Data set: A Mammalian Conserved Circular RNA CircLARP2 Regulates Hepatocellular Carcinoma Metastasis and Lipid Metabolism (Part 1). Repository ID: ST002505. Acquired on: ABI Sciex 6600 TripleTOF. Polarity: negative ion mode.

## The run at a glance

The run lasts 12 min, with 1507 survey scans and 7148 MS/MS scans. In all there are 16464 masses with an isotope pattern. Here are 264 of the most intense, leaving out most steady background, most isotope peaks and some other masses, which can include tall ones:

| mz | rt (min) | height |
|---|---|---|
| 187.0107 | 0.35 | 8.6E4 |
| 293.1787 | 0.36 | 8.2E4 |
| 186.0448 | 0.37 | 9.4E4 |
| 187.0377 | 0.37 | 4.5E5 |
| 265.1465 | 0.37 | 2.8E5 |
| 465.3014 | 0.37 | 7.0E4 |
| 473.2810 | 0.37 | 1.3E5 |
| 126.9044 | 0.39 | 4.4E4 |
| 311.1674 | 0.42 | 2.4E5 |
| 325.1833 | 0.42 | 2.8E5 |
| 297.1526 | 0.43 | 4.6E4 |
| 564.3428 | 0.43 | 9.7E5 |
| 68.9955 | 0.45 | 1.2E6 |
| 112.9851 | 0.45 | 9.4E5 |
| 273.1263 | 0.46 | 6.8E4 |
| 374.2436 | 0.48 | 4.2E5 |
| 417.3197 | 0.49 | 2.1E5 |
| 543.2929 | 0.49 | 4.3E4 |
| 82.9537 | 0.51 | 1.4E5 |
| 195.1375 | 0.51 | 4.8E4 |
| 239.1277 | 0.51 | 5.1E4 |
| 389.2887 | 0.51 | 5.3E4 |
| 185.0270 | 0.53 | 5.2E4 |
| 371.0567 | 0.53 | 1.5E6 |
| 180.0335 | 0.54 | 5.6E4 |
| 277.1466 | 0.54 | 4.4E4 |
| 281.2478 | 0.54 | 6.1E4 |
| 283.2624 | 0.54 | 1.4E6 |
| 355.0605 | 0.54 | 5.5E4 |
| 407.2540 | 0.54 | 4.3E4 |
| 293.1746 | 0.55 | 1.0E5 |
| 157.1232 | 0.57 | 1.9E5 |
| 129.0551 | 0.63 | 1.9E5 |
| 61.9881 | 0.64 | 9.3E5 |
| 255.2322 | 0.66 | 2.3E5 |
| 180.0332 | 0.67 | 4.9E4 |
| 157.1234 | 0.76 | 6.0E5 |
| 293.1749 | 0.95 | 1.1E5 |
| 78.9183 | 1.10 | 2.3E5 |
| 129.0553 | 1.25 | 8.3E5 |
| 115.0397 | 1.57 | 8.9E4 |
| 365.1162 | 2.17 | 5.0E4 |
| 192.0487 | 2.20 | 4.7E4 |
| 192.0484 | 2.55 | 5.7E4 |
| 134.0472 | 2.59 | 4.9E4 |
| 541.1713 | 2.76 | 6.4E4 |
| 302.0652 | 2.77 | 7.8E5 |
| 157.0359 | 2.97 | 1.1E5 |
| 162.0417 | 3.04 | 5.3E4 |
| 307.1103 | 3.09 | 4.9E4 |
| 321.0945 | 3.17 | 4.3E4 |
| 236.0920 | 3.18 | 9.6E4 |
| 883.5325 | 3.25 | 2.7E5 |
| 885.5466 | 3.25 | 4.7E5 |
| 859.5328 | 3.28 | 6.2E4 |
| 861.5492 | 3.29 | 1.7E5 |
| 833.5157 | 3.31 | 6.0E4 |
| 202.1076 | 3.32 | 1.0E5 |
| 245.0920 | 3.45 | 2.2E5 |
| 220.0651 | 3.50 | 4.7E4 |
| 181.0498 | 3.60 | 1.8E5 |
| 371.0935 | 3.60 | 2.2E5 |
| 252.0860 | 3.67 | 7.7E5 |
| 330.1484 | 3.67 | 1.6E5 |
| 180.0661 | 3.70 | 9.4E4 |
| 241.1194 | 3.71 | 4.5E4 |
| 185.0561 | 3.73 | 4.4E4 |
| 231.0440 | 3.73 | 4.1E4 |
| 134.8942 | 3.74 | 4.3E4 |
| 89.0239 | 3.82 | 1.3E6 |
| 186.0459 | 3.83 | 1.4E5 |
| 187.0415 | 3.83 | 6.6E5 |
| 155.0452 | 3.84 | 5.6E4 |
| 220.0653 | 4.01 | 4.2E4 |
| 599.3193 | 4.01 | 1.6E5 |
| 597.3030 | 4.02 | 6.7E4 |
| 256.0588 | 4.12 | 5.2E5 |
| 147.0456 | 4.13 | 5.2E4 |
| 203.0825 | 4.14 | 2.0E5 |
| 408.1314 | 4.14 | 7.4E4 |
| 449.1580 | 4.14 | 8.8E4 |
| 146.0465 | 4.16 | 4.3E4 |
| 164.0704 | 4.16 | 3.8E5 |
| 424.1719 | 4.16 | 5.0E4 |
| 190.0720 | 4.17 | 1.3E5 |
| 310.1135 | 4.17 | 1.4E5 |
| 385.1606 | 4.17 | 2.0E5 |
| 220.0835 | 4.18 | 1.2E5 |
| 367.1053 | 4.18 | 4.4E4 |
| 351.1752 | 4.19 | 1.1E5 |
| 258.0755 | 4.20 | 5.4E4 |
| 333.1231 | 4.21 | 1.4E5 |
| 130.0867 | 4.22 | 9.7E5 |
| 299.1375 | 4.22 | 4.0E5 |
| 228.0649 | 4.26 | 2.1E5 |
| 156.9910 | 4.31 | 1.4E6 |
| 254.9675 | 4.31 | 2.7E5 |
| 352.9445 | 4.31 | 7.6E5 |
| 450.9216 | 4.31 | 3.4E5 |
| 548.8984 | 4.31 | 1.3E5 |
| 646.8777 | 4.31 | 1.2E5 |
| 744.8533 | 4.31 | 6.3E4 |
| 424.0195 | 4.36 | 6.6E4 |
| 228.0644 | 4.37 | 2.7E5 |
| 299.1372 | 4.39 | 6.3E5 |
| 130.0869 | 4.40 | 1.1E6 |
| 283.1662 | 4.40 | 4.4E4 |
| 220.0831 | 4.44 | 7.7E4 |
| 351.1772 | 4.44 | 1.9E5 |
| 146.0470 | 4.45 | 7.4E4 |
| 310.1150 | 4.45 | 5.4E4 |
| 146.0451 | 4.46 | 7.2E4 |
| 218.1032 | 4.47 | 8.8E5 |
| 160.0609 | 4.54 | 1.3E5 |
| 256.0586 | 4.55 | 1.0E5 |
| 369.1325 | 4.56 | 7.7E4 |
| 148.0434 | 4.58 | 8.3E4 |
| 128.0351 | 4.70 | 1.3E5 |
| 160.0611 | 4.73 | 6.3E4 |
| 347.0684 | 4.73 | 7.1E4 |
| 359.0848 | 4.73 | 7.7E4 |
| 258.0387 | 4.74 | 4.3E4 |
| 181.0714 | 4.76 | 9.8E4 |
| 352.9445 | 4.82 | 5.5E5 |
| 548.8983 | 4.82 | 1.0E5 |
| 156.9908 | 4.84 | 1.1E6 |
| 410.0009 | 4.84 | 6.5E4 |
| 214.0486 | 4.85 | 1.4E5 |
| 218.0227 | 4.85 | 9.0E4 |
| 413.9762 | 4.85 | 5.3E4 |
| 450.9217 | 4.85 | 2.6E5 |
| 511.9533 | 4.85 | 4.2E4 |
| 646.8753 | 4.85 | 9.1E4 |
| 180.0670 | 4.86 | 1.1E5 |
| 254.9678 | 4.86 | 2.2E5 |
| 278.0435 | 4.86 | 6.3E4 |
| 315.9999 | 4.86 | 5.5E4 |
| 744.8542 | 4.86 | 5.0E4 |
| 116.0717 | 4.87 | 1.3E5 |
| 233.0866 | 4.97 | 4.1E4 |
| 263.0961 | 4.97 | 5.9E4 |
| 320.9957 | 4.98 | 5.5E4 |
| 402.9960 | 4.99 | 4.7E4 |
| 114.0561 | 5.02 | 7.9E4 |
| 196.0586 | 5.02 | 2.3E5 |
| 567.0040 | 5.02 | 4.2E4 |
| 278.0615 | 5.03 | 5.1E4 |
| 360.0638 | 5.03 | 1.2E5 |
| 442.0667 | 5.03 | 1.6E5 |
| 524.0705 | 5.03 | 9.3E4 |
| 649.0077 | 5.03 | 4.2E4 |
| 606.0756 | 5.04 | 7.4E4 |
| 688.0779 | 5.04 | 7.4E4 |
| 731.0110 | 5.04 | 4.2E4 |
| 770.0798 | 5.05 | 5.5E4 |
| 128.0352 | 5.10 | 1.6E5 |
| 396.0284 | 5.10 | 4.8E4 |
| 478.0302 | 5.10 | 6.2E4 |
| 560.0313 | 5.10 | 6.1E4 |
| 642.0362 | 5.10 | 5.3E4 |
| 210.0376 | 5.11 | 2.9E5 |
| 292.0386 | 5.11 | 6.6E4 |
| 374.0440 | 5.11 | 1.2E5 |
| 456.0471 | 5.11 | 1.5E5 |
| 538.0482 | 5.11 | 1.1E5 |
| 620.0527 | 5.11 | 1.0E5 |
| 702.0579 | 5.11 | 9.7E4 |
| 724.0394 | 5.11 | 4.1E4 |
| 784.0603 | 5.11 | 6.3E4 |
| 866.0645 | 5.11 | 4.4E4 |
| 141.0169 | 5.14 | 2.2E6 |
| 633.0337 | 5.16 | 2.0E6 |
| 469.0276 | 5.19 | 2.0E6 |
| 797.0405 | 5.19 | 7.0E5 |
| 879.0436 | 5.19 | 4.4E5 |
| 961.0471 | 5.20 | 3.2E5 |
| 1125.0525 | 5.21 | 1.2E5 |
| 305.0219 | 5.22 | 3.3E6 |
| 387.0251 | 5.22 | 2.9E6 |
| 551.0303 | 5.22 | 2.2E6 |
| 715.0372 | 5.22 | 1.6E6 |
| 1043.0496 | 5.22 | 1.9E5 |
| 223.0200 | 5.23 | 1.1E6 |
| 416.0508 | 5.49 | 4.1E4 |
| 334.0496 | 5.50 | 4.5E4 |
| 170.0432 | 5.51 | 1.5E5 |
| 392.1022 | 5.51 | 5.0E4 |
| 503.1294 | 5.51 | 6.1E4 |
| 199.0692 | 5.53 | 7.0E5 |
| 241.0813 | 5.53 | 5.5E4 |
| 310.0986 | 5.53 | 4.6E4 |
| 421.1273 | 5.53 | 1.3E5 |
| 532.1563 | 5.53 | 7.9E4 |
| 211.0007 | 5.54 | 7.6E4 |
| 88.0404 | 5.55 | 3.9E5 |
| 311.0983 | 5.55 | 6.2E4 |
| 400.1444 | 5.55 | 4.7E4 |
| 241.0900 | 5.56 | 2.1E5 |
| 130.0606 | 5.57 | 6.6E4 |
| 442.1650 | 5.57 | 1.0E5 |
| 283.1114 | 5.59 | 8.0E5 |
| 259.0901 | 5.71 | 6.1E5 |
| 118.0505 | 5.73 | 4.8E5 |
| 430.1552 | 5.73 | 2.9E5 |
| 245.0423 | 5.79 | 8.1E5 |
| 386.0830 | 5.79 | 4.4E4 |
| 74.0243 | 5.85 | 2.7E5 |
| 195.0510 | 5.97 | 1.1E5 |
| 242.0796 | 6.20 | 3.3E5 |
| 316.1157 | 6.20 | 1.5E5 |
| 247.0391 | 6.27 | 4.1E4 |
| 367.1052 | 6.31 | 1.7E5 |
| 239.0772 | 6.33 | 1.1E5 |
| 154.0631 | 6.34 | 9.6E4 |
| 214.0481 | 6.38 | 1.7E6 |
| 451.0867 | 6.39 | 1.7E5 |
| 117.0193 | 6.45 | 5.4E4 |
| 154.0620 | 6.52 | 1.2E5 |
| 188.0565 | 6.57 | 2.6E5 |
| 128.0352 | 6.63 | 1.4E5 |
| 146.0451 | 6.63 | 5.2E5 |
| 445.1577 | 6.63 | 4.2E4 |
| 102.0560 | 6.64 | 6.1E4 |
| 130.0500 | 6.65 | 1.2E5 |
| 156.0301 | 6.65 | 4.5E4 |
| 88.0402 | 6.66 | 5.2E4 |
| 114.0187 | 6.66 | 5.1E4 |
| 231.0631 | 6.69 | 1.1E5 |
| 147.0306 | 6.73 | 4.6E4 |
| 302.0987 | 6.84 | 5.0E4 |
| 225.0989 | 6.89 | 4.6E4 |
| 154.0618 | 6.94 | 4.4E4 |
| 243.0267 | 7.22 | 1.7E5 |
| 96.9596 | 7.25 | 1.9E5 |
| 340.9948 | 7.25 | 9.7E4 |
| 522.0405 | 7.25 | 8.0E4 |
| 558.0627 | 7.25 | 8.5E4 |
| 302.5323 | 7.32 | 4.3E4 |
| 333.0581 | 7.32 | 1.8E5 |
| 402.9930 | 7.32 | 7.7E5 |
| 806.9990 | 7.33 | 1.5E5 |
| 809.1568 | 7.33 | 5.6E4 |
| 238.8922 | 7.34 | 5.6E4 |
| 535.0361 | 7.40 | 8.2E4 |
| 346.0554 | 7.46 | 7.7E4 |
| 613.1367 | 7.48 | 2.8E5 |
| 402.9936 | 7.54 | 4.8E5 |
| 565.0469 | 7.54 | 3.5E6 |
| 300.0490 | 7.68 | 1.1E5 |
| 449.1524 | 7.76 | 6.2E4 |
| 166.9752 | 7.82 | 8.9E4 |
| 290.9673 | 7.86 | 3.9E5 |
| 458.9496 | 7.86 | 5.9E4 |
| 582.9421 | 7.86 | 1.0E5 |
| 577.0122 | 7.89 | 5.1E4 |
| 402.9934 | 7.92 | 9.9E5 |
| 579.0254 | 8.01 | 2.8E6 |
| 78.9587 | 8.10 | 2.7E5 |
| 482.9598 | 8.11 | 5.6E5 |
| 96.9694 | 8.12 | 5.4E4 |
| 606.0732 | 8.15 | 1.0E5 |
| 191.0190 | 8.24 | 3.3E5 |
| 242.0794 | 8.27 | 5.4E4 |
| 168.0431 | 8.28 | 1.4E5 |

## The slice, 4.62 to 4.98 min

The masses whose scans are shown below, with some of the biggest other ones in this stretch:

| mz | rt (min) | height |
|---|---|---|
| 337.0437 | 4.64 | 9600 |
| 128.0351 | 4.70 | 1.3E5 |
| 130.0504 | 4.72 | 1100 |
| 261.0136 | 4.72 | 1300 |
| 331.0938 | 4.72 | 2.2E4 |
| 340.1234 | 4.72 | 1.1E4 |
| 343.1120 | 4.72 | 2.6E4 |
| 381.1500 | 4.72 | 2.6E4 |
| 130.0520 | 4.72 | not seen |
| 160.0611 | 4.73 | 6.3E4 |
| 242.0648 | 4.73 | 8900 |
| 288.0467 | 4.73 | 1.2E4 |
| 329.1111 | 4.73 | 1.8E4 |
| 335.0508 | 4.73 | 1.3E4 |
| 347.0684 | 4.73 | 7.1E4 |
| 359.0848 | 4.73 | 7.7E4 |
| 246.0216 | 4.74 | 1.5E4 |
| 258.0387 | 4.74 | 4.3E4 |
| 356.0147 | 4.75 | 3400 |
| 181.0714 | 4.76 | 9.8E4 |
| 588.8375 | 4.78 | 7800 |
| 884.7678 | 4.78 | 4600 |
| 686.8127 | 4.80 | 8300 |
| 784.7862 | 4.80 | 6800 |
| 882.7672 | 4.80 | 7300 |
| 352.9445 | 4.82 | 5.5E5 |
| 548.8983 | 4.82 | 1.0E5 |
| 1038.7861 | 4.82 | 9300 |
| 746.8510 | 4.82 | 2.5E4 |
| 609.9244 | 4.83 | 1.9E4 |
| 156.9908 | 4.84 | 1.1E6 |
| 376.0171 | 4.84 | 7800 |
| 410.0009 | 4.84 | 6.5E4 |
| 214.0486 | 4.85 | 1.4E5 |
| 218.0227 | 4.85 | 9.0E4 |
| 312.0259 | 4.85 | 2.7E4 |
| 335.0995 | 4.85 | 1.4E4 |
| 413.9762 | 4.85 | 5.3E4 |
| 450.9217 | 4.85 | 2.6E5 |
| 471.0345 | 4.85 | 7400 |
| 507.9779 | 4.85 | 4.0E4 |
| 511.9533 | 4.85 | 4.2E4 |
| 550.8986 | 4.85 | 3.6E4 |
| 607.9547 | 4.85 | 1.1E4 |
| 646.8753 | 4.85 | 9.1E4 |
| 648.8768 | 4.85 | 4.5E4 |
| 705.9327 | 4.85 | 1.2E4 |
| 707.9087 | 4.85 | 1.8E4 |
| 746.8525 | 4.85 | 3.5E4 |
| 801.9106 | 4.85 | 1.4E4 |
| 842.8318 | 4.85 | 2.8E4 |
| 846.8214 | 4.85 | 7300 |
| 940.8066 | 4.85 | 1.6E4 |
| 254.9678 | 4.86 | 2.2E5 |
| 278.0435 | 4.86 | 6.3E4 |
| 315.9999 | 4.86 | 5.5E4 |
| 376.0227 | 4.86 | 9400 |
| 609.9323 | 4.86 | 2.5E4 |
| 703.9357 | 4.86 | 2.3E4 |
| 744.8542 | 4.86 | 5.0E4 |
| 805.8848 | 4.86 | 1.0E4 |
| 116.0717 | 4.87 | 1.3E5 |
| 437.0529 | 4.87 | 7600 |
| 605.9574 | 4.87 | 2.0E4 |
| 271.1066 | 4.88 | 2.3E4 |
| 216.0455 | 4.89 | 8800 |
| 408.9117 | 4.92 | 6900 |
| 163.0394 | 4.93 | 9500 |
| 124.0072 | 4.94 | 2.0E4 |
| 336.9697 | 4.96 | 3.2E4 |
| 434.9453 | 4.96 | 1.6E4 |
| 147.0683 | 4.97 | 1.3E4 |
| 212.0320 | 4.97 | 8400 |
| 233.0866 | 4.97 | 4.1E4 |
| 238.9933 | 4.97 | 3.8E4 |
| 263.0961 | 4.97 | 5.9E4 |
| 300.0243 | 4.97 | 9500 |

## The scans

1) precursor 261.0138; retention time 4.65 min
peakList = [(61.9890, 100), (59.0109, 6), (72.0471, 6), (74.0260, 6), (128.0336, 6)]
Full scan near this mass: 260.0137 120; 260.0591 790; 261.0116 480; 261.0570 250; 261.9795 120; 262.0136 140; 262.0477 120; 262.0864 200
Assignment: Fragments with one fitting formula: 74.0260 C2H4NO2-. No formula scored well. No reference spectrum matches. The spectrum may be mixed.

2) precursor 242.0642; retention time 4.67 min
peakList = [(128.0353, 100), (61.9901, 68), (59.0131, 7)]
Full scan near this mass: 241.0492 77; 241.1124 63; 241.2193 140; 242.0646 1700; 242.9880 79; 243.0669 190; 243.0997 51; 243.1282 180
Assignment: Best ion formula, uncertain: C8H13NNaO6-. Another ion of the same compound would help confirm this.
Fragment ions: 59.0131 C2H3O2- loss of C6H10NNaO4 | 128.0353 C5H6NO3- loss of C3H7NaO3

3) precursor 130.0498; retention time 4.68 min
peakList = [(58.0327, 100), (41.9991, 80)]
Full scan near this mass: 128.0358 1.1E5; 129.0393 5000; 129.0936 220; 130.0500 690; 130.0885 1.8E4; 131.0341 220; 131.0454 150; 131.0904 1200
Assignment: The ion is C5H8NO3-. A better scan would help confirm this. Much of the strong signal is not assigned to this ion. The spectrum may be mixed.

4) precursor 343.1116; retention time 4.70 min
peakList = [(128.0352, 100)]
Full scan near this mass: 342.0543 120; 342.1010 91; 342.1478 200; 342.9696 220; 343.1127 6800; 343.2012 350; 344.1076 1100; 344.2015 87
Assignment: Tentative formulas, best first: C18H19N2O3S- 0.75. Top candidate: [M-H]- of C18H20N2O3S. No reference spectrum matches.

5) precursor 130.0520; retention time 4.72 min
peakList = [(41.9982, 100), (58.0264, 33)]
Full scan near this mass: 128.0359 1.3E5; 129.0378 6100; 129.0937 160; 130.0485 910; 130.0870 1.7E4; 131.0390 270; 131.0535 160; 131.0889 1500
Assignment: The ion is C5H8NO3-.
Fragment ions: 41.9982 CNO- loss of C4H8O2

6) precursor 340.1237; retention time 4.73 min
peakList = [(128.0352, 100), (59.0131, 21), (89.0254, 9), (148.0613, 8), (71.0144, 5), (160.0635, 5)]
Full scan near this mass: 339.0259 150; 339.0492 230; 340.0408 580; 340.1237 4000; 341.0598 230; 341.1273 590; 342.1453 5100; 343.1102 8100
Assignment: The ion is C12H22NO10-.
Chance of each structure for C12H23NO10 [M-H]-: Trehalosamine, NC1C(OC2OC(CO)C(O)C(O)C2O)OC(CO)C(O)C1O 6% | NC(C=O)C(OC1OC(CO)C(O)C(O)C1O)C(O)C(O)CO 5% | other 89%
Fragment ions: 59.0131 C2H3O2- | 71.0144 C3H3O2- | 89.0254 C3H5O3- | 128.0352 C5H6NO3- | 148.0613 C5H10NO4- loss of C7H12O6

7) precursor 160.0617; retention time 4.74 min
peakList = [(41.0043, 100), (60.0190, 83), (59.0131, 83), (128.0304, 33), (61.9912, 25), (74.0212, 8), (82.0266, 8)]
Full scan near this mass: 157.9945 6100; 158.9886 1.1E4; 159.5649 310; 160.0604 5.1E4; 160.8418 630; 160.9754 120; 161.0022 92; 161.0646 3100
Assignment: The ion is C6H10NO4-.
Fragment ions: 41.0043 C2HO- loss of C4H9NO3 | 59.0131 C2H3O2- loss of C4H7NO2

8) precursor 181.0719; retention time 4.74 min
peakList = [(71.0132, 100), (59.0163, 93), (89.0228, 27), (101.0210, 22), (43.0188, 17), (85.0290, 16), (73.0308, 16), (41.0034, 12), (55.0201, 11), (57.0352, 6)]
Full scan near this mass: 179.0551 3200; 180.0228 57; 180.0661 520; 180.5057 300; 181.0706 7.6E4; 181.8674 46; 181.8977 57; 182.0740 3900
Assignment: Formula C6H14O6, ion [M-H]-. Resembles Mannitol (OCC(O)C(O)C(O)C(O)CO) but not peak for peak; possibly an isomer.
Fragment ions: 55.0201 C3H3O- | 57.0352 C3H5O- loss of C3H8O5 | 71.0132 C3H3O2- | 73.0308 C3H5O2- loss of C3H8O4 | 85.0290 C4H5O2- | 89.0228 C3H5O3- loss of C3H8O3

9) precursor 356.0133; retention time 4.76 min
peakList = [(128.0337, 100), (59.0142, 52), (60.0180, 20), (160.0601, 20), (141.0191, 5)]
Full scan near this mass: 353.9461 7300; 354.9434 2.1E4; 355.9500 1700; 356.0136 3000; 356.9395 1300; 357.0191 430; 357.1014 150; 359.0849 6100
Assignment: Fragments with one fitting formula: 59.0142 C2H3O2-. Tentative formulas, best first: C8H11N3O11P- 0.29. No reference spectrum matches.

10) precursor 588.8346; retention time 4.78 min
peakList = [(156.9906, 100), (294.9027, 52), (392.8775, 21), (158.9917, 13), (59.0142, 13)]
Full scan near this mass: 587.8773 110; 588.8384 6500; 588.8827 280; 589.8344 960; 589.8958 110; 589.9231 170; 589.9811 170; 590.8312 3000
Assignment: Probably not a sample metabolite as such: salt cluster ion, C8H7O14ClF3Na4K2-.

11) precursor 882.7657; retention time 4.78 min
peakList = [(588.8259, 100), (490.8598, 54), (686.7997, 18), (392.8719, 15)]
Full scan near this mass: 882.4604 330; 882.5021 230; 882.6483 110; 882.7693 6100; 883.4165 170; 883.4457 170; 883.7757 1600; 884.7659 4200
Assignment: Probably not a sample metabolite as such: salt cluster ion, C12H12O24ClNa10K2-.

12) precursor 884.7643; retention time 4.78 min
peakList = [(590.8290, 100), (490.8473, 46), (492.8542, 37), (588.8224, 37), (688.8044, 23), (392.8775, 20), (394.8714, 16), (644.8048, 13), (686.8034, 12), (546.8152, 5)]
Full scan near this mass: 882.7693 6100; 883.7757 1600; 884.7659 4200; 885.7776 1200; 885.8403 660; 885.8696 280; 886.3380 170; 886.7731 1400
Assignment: Probably not a sample metabolite as such: salt cluster ion, C10H14O28S2Na7K2-.

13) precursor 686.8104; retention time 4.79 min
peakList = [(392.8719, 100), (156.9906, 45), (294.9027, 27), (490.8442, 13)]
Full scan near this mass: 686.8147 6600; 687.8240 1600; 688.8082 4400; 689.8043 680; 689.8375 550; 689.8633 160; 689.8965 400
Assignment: Reads as inorganic or metal-containing ion.

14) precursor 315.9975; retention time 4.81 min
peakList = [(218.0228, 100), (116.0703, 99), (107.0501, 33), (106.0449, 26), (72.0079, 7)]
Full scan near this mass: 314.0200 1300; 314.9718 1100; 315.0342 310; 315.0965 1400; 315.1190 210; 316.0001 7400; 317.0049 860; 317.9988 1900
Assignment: Fragments with one fitting formula: 72.0079 C2H2NO2-. Tentative formulas, best first: C10H11N3O3PS2- 0.43. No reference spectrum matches.

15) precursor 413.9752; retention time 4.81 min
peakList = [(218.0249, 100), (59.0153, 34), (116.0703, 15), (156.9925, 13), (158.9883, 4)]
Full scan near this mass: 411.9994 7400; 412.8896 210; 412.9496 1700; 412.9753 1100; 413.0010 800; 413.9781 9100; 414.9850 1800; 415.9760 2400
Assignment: Fragments with one fitting formula: 116.0703 C5H10NO2-, 59.0153 C2H3O2-. No formula scored well. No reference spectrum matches.

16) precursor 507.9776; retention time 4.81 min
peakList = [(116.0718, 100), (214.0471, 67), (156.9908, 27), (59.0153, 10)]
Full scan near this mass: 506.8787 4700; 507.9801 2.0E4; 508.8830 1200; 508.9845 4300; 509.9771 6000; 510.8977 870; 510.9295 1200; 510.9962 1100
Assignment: Fragments with one fitting formula: 116.0718 C5H10NO2-, 59.0153 C2H3O2-. No formula scored well. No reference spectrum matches.

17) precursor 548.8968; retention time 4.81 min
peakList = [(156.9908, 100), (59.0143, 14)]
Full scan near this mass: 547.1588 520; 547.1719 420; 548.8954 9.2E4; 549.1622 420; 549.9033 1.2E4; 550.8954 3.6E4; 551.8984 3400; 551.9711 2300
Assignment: Probably not a sample metabolite as such: salt cluster ion, C6H8O14F6P2Na3-.

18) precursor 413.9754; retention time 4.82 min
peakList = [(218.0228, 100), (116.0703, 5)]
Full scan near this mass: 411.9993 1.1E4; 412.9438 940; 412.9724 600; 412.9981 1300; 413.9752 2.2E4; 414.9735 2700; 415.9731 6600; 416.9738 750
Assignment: Tentative formulas, best first: C9H10N3O12P2- 0.09. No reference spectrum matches.

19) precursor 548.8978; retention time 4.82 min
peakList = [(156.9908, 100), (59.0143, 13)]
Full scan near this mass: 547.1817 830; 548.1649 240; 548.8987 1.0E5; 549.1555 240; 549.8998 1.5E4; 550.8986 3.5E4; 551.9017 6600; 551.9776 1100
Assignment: Probably not a sample metabolite as such: salt cluster ion, C6H8O14F6P2Na3-.

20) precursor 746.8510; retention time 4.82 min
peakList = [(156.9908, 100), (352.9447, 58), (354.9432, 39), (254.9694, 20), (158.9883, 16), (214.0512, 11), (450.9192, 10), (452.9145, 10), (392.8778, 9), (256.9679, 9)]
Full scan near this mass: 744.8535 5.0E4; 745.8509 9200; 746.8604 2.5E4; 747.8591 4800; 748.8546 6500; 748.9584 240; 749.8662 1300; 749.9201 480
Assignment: Probably not a sample metabolite as such: salt cluster ion, C11H16O22PNa6K2-.

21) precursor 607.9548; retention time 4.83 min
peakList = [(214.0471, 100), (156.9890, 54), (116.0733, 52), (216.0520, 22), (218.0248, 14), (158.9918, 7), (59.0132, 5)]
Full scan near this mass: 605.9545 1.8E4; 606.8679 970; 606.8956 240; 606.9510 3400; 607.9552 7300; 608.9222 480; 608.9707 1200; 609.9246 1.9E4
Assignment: Fragments with one fitting formula: 116.0733 C5H10NO2-, 59.0132 C2H3O2-. No formula scored well. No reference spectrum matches.

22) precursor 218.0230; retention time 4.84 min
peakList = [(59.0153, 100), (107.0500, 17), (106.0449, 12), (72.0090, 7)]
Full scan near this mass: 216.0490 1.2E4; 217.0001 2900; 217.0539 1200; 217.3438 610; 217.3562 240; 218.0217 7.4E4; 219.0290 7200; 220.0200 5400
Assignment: Tentative formulas, best first: C7H9NO5P- 0.63. Top candidate: [M-H]- of C7H10NO5P. Assuming C7H9NO5P-: peaks explained: 107.0500 C7H7O-, 72.0090 C2H2NO2-, 59.0153 C2H3O2-. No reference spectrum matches.

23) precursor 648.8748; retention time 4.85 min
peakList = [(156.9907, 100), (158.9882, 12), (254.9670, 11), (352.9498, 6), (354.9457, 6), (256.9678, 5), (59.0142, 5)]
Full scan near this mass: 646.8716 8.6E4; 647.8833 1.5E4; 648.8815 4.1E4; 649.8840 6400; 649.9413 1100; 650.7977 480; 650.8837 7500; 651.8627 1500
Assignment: Probably not a sample metabolite as such: salt cluster ion, C11H13O18Na6K2-.

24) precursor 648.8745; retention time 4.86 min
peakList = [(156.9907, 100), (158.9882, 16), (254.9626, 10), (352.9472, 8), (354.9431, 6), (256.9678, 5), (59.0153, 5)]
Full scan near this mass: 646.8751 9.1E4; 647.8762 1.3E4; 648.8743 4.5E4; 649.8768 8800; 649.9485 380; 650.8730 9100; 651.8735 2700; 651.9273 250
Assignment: Probably not a sample metabolite as such: salt cluster ion, C11H13O18Na6K2-.

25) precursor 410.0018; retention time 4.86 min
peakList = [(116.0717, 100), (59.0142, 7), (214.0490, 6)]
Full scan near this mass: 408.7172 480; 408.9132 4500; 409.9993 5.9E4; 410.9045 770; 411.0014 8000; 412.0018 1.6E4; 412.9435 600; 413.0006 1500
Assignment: Fragments with one fitting formula: 116.0717 C5H10NO2-, 59.0142 C2H3O2-. No formula scored well. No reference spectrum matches.

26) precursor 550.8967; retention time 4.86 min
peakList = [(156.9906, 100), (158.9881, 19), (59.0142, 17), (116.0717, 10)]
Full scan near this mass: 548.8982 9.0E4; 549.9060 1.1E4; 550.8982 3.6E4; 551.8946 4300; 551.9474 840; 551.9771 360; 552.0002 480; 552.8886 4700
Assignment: Fragments with one fitting formula: 116.0717 C5H10NO2-, 59.0142 C2H3O2-. No formula scored well. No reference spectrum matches.

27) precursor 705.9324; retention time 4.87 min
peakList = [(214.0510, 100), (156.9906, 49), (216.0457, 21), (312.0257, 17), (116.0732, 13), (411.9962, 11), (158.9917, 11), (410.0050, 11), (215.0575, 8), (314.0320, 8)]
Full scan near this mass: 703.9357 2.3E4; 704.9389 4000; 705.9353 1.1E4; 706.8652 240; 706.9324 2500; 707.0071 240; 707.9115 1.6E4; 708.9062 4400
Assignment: Fragments with one fitting formula: 116.0732 C5H10NO2-. Tentative formulas, best first: C18H14NO25P2- 0.31. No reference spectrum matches.

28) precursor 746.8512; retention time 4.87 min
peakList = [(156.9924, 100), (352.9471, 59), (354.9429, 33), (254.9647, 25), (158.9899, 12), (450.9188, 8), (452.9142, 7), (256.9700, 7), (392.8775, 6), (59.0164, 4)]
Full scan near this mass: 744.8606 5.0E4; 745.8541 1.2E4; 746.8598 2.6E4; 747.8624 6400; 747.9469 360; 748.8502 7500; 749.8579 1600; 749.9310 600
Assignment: Probably not a sample metabolite as such: salt cluster ion, C11H16O22PNa6K2-.

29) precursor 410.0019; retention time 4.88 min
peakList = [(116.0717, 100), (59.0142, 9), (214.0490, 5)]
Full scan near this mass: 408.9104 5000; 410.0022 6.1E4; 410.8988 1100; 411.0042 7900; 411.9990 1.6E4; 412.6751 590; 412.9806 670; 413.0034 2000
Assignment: Fragments with one fitting formula: 116.0717 C5H10NO2-, 59.0142 C2H3O2-. No formula scored well. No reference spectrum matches.

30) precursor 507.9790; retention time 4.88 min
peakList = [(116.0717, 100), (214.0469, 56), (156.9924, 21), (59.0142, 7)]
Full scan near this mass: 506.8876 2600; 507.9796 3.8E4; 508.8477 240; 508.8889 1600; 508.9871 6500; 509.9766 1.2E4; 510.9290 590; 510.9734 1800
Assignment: Fragments with one fitting formula: 116.0717 C5H10NO2-, 59.0142 C2H3O2-. Tentative formulas, best first: C14H10N3O16S- 0.13. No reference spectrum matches.

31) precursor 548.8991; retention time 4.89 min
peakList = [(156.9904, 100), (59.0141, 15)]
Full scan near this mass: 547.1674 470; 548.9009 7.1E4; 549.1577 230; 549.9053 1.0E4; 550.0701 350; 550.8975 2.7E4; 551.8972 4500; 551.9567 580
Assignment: Probably not a sample metabolite as such: salt cluster ion, C6H8O14F6P2Na3-.

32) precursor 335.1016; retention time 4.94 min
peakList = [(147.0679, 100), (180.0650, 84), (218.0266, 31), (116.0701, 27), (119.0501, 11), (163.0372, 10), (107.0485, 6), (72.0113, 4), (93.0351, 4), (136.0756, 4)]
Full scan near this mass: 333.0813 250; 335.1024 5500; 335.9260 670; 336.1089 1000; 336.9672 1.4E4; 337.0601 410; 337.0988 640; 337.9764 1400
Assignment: Tentative formulas, best first: C12H20N2O7P- 0.52. Top candidate: [M-H]- of C12H21N2O7P. Assuming C12H20N2O7P-: fragments: 180.0650 C9H10NO3-, 136.0756 C8H10NO-, 119.0501 C8H7O-, 116.0701 C5H10NO2-, 107.0485 C7H7O-, 93.0351 C6H5O-. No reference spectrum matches.

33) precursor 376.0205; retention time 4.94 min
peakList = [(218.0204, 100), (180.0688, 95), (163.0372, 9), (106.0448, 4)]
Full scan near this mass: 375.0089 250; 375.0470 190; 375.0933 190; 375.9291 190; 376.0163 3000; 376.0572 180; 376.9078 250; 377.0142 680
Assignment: Best ion formula, uncertain: C17H15BrNO4-.

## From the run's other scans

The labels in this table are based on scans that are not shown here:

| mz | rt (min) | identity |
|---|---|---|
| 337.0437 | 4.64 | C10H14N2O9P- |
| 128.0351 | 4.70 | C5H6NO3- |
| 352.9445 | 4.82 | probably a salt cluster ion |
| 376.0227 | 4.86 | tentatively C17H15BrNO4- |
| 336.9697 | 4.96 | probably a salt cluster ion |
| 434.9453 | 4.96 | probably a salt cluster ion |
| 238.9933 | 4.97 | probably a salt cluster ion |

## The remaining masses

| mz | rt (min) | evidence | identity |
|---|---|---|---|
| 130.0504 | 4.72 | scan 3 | probably C5H8NO3- (the spectrum may be mixed) |
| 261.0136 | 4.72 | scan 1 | no label |
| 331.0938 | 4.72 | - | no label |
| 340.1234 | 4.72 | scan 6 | C12H22NO10- |
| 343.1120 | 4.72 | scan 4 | no label |
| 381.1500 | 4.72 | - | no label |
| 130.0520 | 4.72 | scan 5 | C5H8NO3- (not in the survey scan, so doubtful) |
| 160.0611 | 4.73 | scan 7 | C6H10NO4- |
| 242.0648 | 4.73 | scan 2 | tentatively C8H13NNaO6- |
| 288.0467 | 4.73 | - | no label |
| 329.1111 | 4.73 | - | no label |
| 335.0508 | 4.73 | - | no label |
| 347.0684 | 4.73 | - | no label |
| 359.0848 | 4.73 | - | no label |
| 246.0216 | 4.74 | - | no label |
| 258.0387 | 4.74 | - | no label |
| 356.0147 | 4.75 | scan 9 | no label |
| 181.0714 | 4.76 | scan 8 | tentatively Mannitol or an isomer, C6H14O6 [M-H]- |
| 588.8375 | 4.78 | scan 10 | probably a salt cluster ion |
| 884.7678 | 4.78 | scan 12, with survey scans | probably an isotope peak of 882.7672 |
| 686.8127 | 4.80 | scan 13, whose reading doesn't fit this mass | no label |
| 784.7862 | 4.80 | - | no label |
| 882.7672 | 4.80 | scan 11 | probably a salt cluster ion |
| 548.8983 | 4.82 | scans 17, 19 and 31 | probably a salt cluster ion |
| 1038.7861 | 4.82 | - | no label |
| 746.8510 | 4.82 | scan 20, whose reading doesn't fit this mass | no label |
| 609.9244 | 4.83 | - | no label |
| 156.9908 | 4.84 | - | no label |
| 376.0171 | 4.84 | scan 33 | tentatively C17H15BrNO4- |
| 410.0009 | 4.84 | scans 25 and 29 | no label |
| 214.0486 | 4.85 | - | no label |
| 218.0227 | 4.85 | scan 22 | no label |
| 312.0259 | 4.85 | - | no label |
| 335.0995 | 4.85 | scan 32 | no label |
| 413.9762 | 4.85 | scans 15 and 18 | no label |
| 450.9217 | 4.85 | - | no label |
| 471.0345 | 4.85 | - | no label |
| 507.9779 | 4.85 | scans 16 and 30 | no label |
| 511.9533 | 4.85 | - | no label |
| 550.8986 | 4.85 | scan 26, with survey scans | probably an isotope peak of 548.8983 |
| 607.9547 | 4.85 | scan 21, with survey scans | probably an isotope peak of 605.9534 |
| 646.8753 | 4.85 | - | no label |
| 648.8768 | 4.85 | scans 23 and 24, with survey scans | probably an isotope peak of 646.8753 |
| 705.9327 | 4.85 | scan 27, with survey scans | probably an isotope peak of 703.9357 |
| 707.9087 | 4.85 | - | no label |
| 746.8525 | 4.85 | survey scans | probably an isotope peak of 744.8542 |
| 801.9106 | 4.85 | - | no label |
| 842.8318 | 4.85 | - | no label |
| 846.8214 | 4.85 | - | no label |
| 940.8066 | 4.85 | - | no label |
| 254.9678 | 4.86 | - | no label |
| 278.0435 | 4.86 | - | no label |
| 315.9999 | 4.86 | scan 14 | no label |
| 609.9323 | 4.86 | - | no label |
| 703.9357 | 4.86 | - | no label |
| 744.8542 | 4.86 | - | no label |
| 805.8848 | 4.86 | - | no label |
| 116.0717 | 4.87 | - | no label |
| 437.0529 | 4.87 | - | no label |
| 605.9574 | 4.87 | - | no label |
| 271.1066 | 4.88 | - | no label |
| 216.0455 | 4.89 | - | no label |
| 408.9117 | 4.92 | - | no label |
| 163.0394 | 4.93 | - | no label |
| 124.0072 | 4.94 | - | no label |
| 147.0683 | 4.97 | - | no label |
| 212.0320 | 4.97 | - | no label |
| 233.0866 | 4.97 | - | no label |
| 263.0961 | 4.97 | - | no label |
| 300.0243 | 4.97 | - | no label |